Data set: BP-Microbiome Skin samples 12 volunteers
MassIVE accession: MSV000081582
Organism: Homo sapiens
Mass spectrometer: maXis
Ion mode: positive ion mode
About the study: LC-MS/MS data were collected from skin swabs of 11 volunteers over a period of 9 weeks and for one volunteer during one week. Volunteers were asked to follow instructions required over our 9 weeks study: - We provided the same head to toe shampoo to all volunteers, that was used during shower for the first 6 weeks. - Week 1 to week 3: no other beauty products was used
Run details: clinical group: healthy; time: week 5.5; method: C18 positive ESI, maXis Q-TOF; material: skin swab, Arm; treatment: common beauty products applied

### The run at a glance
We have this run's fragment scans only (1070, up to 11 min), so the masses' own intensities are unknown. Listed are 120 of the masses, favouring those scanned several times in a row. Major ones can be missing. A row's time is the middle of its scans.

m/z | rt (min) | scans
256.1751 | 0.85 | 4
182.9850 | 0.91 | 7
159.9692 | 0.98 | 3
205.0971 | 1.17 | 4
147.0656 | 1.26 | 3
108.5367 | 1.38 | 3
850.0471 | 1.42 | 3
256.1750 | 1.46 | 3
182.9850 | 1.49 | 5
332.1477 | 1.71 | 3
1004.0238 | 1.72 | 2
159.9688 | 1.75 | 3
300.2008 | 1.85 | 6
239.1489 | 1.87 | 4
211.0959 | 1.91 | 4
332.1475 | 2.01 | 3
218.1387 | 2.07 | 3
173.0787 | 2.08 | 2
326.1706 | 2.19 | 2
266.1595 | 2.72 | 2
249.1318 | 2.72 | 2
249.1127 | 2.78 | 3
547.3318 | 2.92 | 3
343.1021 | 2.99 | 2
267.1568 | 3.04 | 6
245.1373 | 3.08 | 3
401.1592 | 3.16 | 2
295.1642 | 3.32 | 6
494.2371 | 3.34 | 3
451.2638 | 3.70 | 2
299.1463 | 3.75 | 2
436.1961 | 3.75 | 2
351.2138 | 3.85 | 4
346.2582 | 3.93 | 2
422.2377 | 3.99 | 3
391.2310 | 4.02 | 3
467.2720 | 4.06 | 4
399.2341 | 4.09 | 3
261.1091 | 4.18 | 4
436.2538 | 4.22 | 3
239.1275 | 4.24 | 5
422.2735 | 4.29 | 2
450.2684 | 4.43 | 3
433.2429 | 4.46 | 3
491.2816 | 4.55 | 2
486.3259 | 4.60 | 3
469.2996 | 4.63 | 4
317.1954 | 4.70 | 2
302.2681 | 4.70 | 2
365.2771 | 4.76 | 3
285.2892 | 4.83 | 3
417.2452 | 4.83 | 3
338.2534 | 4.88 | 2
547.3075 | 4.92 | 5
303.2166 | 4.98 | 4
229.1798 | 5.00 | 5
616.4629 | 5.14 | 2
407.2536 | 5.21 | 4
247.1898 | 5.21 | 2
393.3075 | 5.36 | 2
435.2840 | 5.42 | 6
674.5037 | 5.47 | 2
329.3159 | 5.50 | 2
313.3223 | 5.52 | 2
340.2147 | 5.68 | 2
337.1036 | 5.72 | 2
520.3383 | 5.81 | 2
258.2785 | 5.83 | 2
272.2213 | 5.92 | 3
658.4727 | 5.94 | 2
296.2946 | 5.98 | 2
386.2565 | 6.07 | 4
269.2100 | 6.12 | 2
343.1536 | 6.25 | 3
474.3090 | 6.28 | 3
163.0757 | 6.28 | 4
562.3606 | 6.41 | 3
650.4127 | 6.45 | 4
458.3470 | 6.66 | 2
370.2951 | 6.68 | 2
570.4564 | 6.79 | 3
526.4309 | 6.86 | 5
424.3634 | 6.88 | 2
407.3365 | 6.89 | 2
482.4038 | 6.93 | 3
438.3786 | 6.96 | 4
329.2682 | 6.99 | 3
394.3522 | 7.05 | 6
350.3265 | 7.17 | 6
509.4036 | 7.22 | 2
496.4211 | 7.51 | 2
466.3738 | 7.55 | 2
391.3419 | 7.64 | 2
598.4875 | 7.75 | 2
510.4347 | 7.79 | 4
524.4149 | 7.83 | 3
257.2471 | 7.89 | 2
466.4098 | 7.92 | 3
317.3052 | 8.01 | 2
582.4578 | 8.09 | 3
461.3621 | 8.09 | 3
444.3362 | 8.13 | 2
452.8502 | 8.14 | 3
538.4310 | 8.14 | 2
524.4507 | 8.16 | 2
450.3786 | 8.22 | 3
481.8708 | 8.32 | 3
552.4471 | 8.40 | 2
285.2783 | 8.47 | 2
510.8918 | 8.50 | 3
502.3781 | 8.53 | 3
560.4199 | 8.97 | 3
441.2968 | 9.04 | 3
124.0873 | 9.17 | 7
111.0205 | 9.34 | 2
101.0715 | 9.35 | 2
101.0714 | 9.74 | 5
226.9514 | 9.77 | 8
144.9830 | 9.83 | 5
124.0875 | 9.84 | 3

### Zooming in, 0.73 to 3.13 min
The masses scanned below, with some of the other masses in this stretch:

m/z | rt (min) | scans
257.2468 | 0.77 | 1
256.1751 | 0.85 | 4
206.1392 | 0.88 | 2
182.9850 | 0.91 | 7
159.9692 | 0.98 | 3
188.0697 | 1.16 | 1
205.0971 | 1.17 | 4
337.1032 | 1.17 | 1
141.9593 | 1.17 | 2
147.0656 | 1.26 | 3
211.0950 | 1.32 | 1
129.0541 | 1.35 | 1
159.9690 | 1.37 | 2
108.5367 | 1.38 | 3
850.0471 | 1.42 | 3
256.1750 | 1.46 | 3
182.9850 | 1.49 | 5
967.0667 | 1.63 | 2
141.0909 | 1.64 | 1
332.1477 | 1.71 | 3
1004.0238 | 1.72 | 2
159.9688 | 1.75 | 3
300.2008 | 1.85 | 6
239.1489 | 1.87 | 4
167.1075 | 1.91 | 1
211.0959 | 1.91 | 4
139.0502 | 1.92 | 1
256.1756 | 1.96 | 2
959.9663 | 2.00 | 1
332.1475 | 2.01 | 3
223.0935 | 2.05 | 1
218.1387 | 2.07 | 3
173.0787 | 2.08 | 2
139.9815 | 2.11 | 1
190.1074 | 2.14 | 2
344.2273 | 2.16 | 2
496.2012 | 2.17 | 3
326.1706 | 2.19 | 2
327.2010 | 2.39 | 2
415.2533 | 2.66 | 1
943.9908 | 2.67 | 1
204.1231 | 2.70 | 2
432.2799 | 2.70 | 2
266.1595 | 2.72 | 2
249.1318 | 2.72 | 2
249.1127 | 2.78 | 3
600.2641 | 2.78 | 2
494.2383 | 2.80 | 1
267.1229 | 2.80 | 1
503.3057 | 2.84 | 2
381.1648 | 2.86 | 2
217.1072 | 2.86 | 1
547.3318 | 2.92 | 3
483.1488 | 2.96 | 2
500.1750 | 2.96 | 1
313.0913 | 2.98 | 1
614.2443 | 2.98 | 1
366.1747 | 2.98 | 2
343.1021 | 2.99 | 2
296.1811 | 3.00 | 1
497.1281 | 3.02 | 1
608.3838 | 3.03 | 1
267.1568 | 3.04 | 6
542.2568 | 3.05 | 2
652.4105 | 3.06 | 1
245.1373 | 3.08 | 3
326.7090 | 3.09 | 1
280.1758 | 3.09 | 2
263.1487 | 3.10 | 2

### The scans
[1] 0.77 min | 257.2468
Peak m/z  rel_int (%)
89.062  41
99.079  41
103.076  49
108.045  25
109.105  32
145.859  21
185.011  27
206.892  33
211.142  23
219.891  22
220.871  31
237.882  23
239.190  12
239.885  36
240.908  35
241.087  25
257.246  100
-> Tentative composition C16H33O2+. This scan alone may not settle the call. Much of the strong signal is not assigned to this ion.

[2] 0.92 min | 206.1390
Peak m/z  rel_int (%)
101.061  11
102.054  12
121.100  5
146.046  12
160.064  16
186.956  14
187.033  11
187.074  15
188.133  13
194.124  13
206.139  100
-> The ion is C9H20NO4+. This scan alone may not settle the call.

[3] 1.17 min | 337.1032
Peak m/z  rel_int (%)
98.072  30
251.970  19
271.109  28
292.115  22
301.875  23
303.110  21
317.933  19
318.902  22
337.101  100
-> Tentative composition C18H18NaO5+. This ion alone may not settle the call.

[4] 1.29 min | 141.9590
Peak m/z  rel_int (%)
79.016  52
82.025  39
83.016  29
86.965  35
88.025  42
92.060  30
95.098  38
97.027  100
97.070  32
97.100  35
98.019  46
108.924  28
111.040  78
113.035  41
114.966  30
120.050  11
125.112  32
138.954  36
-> Tentative composition C4NO3S+. This ion alone may not settle the call. Much of the strong signal is not assigned to this ion.

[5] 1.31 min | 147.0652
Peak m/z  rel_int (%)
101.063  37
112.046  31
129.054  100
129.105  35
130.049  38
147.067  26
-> Losses from the precursor: H2O to 129.054. C6H11O4+; most likely C6H10O4 as [M+H]+. No structure assigned.

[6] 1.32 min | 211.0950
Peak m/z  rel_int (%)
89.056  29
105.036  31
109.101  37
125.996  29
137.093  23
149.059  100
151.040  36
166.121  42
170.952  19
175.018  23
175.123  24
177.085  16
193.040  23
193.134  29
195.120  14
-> The ion is C11H15O4+. This scan alone may not settle the call.

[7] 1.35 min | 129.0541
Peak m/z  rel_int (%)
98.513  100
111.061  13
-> Tentative composition C6H9O3+. This scan alone may not settle the call. Much of the strong signal is not assigned to this ion.

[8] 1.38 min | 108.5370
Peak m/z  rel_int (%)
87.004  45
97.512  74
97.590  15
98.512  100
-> Reads as inorganic or metal-containing ion. This scan alone may not settle the call.

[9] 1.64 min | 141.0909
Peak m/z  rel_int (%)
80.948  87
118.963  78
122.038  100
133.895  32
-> Tentative composition C8H13O2+.

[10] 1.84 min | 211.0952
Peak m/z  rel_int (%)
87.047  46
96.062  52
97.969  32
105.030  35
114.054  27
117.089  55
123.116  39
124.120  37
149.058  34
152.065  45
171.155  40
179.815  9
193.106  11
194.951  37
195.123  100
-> Tentative composition C11H15O4+. This scan alone may not settle the call. Much of the strong signal is not assigned to this ion.

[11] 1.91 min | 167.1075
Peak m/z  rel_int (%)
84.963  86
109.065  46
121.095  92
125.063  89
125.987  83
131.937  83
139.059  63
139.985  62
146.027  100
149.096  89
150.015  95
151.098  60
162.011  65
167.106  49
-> Losses from the precursor: H2O to 149.096. Tentative composition C10H15O2+. This scan alone may not settle the call. Much of the strong signal is not assigned to this ion.

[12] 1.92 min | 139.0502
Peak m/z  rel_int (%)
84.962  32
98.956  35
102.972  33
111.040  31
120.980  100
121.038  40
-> Losses from the precursor: H2O to 121.038. The ion is C6H7N2O2+. This scan alone may not settle the call. Much of the strong signal is not assigned to this ion.

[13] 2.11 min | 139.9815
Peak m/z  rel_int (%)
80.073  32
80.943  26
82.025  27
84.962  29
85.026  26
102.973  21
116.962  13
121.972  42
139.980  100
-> Reads as inorganic or metal-containing ion. This scan alone may not settle the call.

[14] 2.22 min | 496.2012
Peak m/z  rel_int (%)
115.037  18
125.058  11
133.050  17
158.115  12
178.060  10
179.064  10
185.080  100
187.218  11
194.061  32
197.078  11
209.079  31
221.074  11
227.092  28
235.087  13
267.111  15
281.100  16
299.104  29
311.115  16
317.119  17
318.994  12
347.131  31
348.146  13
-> Assigned product ions: 194.061 C13H8NO+, 185.080 C9H13O4+. Tentative composition C20H34NO13+.

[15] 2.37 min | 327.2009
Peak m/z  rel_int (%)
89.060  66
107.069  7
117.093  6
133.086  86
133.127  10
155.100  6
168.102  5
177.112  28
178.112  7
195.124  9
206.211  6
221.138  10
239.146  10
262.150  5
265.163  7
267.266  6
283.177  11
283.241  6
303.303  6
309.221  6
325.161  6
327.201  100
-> Peaks explained: 177.112 C8H17O4+, 133.086 C6H13O3+, 89.060 C4H9O2+. heptaethylene glycol, OCCOCCOCCOCCOCCOCCOCCO; C14H30O8, [M+H]+. No standard was run. Class: Organooxygen compounds.
Chance of each structure for C14H30O8 [M+H]+: heptaethylene glycol, OCCOCCOCCOCCOCCOCCOCCO: 0.91 | none of these: 0.09

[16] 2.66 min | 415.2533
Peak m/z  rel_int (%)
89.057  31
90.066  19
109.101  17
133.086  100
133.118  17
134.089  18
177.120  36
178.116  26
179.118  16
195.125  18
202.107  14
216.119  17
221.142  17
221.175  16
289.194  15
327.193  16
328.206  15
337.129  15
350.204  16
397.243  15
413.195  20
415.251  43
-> Losses from the precursor: H2O to 397.243. The ion is C18H39O10+. This scan alone may not settle the call. Much of the strong signal is not assigned to this ion.

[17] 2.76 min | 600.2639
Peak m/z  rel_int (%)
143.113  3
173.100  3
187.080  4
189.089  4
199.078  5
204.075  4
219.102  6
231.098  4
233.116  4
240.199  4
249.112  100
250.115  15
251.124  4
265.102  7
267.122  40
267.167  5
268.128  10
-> Fragments: 267.122 C14H19O5+, 249.112 C14H17O4+, 219.102 C13H15O3+. [M+NH4]+ of C28H38O13. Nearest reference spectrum Lyoniresinol 9'-glucoside, COc1cc(C2c3c(cc(OC)c(O)c3OC)CC(CO)C2COC2OC(CO)C(O)C(O)C2O)cc(OC)c1O; the fit is partial, so an isomer is as likely. Alternative with the same formula: COc1cc(C2c3cc(OC)c(OC4OC(CO)C(O)C(O)C4O)c(OC)c3CC(CO)C2CO)cc(OC)c1O. Class: Lignans, neolignans and related compounds > Lignan glycosides.

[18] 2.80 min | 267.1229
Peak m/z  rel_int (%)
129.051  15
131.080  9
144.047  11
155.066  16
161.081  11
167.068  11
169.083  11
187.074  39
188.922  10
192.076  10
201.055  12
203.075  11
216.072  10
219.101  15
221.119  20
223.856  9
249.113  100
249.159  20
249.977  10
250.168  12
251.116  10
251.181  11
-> Assigned ions: 249.113 C14H17O4+, 187.074 C12H11O2+. The ion is C14H19O5+.

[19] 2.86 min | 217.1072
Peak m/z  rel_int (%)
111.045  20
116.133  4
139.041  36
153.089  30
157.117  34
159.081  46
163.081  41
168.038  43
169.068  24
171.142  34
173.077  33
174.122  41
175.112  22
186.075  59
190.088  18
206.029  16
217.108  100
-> Tentative composition C10H17O5+. This scan alone may not settle the call. Much of the strong signal is not assigned to this ion.

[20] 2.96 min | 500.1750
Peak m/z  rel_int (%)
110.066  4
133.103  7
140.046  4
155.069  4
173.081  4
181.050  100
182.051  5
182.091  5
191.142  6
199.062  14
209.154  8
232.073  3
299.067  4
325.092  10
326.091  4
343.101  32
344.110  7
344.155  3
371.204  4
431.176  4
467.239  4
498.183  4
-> Fragment formulas: 343.101 C15H19O9+, 325.092 C15H17O8+, 181.050 C9H9O4+. C22H30NO12+; most likely C22H26O12 as [M+NH4]+. No structure assigned. Class: Tannins.
Chance of each structure for C22H26O12 [M+NH4]+: 4-Hydroxy-2-methoxyphenol 1-O-(6-O-syringoyl)glucoside, COc1cc(O)ccc1OC1OC(COC(=O)c2cc(OC)c(O)c(OC)c2)C(O)C(O)C1O: 0.23 | COc1cc(OC2OC(COC(=O)c3cc(OC)c(O)c(OC)c3)C(O)C(O)C2O)ccc1O: 0.12 | none of these: 0.65

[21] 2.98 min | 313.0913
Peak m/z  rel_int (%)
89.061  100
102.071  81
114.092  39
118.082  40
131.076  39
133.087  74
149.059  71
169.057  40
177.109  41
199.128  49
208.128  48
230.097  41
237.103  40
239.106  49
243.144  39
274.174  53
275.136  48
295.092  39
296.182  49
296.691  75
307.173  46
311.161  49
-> Tentative composition C14H17O8+. May be an in-source fragment. Much of the strong signal is not assigned to this ion.

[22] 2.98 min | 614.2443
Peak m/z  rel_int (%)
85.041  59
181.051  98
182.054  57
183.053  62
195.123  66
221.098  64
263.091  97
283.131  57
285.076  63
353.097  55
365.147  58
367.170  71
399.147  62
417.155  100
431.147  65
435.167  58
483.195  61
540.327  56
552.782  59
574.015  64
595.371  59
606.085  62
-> Assigned product ions: 417.155 C22H25O8+, 181.051 C9H9O4+. Tentative composition C28H40NO14+.

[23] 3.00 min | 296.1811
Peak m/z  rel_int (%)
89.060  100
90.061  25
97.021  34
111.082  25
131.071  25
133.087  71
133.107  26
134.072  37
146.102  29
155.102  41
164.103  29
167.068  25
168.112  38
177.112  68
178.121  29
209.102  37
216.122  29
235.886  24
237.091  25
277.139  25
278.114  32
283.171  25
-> Small ions: 89.060 C4H9O2+. Often a marker: 89.060 (polyethylene glycol unit); isomers are possible. No confident formula. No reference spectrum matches.

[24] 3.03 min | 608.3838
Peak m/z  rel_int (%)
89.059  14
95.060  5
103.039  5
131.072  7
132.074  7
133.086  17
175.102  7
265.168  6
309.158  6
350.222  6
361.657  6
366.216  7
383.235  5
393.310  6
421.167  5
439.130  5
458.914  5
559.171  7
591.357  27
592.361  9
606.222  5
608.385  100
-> Losses from the precursor: NH3 to 591.357. Tentative composition C26H58NO14+. This scan alone may not settle the call.

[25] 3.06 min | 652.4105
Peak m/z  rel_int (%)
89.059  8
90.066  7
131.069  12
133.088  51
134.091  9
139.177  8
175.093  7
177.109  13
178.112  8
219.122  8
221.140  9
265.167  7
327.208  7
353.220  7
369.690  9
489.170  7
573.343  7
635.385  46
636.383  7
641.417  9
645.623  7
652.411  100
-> Fragment formulas: 635.385 C28H59O15+, 219.122 C10H19O5+, 131.069 C6H11O3+, 89.059 C4H9O2+. The ion is C28H62NO15+. Class: Organooxygen compounds.

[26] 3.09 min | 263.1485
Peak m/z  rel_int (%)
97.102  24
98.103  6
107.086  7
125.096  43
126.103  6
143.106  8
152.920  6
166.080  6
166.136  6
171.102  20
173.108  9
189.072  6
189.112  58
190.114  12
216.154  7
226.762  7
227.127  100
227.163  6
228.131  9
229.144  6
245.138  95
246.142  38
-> Fragment formulas: 245.138 C12H21O5+, 227.127 C12H19O4+, 189.112 C9H17O4+. C12H23O6+; most likely C12H22O6 as [M+H]+. No structure assigned. Class: Hydroxy acids and derivatives.

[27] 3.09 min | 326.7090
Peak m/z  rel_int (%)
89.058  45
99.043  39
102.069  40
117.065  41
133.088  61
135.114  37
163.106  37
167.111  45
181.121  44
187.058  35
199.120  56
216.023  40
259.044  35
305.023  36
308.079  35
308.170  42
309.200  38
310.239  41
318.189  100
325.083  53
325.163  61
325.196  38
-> Small ions: 117.065 C4H9N2O2+. No confident formula. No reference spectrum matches.

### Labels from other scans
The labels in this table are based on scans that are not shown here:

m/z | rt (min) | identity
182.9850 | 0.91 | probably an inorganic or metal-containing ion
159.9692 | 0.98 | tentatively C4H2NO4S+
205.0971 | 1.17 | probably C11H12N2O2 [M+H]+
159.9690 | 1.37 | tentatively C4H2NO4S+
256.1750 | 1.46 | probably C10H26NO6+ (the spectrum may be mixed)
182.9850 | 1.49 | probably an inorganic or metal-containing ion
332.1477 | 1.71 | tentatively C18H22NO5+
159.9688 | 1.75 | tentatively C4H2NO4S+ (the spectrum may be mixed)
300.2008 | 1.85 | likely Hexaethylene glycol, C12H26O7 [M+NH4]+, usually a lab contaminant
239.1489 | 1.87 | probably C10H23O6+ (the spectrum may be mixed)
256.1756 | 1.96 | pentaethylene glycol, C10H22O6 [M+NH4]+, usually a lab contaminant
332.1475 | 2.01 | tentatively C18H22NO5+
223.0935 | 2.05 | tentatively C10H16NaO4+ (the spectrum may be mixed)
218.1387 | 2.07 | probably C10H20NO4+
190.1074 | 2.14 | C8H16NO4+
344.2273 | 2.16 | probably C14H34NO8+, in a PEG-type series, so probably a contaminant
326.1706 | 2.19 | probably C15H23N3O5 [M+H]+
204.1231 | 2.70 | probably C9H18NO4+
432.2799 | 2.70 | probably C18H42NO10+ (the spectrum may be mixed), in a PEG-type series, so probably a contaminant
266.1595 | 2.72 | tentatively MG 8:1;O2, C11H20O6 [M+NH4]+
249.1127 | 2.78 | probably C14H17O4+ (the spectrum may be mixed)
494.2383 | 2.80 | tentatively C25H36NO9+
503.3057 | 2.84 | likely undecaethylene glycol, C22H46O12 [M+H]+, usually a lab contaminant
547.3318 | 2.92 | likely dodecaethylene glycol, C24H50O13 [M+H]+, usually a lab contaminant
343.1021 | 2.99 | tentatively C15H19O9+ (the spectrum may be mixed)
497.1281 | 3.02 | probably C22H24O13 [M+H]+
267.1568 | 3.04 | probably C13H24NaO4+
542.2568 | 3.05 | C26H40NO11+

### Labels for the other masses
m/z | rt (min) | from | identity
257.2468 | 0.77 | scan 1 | tentatively C16H33O2+ (the spectrum may be mixed)
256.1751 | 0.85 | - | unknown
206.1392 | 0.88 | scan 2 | probably C9H20NO4+
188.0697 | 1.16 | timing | probably [M+H-NH3]+ of the molecule that gives 205.0971 (C11H12N2O2)
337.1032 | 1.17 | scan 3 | tentatively C18H18NaO5+
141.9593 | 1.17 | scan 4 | tentatively C4NO3S+ (the spectrum may be mixed)
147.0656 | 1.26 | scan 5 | probably C6H10O4 [M+H]+
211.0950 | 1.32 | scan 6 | probably C11H15O4+
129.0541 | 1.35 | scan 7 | tentatively C6H9O3+ (the spectrum may be mixed)
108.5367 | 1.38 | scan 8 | probably an inorganic or metal-containing ion
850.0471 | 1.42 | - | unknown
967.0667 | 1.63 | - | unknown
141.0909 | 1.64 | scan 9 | tentatively C8H13O2+
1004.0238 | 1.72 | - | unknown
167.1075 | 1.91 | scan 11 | tentatively C10H15O2+ (the spectrum may be mixed)
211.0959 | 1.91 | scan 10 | tentatively C11H15O4+ (the spectrum may be mixed)
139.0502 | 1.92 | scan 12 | probably C6H7N2O2+ (the spectrum may be mixed)
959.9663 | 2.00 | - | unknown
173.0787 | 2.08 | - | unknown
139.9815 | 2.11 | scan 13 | probably an inorganic or metal-containing ion
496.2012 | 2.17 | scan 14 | tentatively C20H34NO13+
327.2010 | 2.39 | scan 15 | heptaethylene glycol, C14H30O8 [M+H]+, usually a lab contaminant
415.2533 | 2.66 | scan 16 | probably C18H39O10+ (the spectrum may be mixed)
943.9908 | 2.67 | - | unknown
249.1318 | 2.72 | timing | probably [M+H]+ of the molecule that gives 266.1595 (tentatively MG 8:1;O2)
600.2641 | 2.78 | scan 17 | tentatively Lyoniresinol 9'-glucoside or an isomer, C28H38O13 [M+NH4]+
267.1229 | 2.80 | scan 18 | C14H19O5+
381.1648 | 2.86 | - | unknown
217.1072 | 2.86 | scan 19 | tentatively C10H17O5+ (the spectrum may be mixed)
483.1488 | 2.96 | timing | probably [M+H]+ of the molecule that gives 500.1750 (C22H26O12)
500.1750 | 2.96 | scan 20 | probably C22H26O12 [M+NH4]+
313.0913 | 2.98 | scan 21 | tentatively C14H17O8+ (the spectrum may be mixed)
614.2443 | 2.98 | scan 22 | tentatively C28H40NO14+
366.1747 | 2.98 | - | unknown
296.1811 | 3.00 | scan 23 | unknown
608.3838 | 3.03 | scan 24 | tentatively C26H58NO14+
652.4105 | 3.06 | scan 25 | C28H62NO15+
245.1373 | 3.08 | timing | probably [M+H-H2O]+ of the molecule that gives 263.1487 (C12H22O6)
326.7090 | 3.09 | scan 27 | unknown
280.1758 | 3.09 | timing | probably [M+NH4]+ of the molecule that gives 263.1487 (C12H22O6)
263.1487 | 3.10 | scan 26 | probably C12H22O6 [M+H]+

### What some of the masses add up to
- At 1.17 min, 2 masses probably come from one molecule, C11H12N2O2: 205.0971 [M+H]+ and 188.0697 [M+H-NH3]+.
- At 2.72 min, 2 masses probably come from one molecule, tentatively MG 8:1;O2 (C11H20O6): 266.1595 [M+NH4]+ and 249.1318 [M+H]+.
- At 2.96 min, 2 masses probably come from one molecule, C22H26O12: 500.1750 [M+NH4]+ and 483.1488 [M+H]+.
- At 3.10 min, 3 masses probably come from one molecule, C12H22O6: 263.1487 [M+H]+, 280.1758 [M+NH4]+ and 245.1373 [M+H-H2O]+.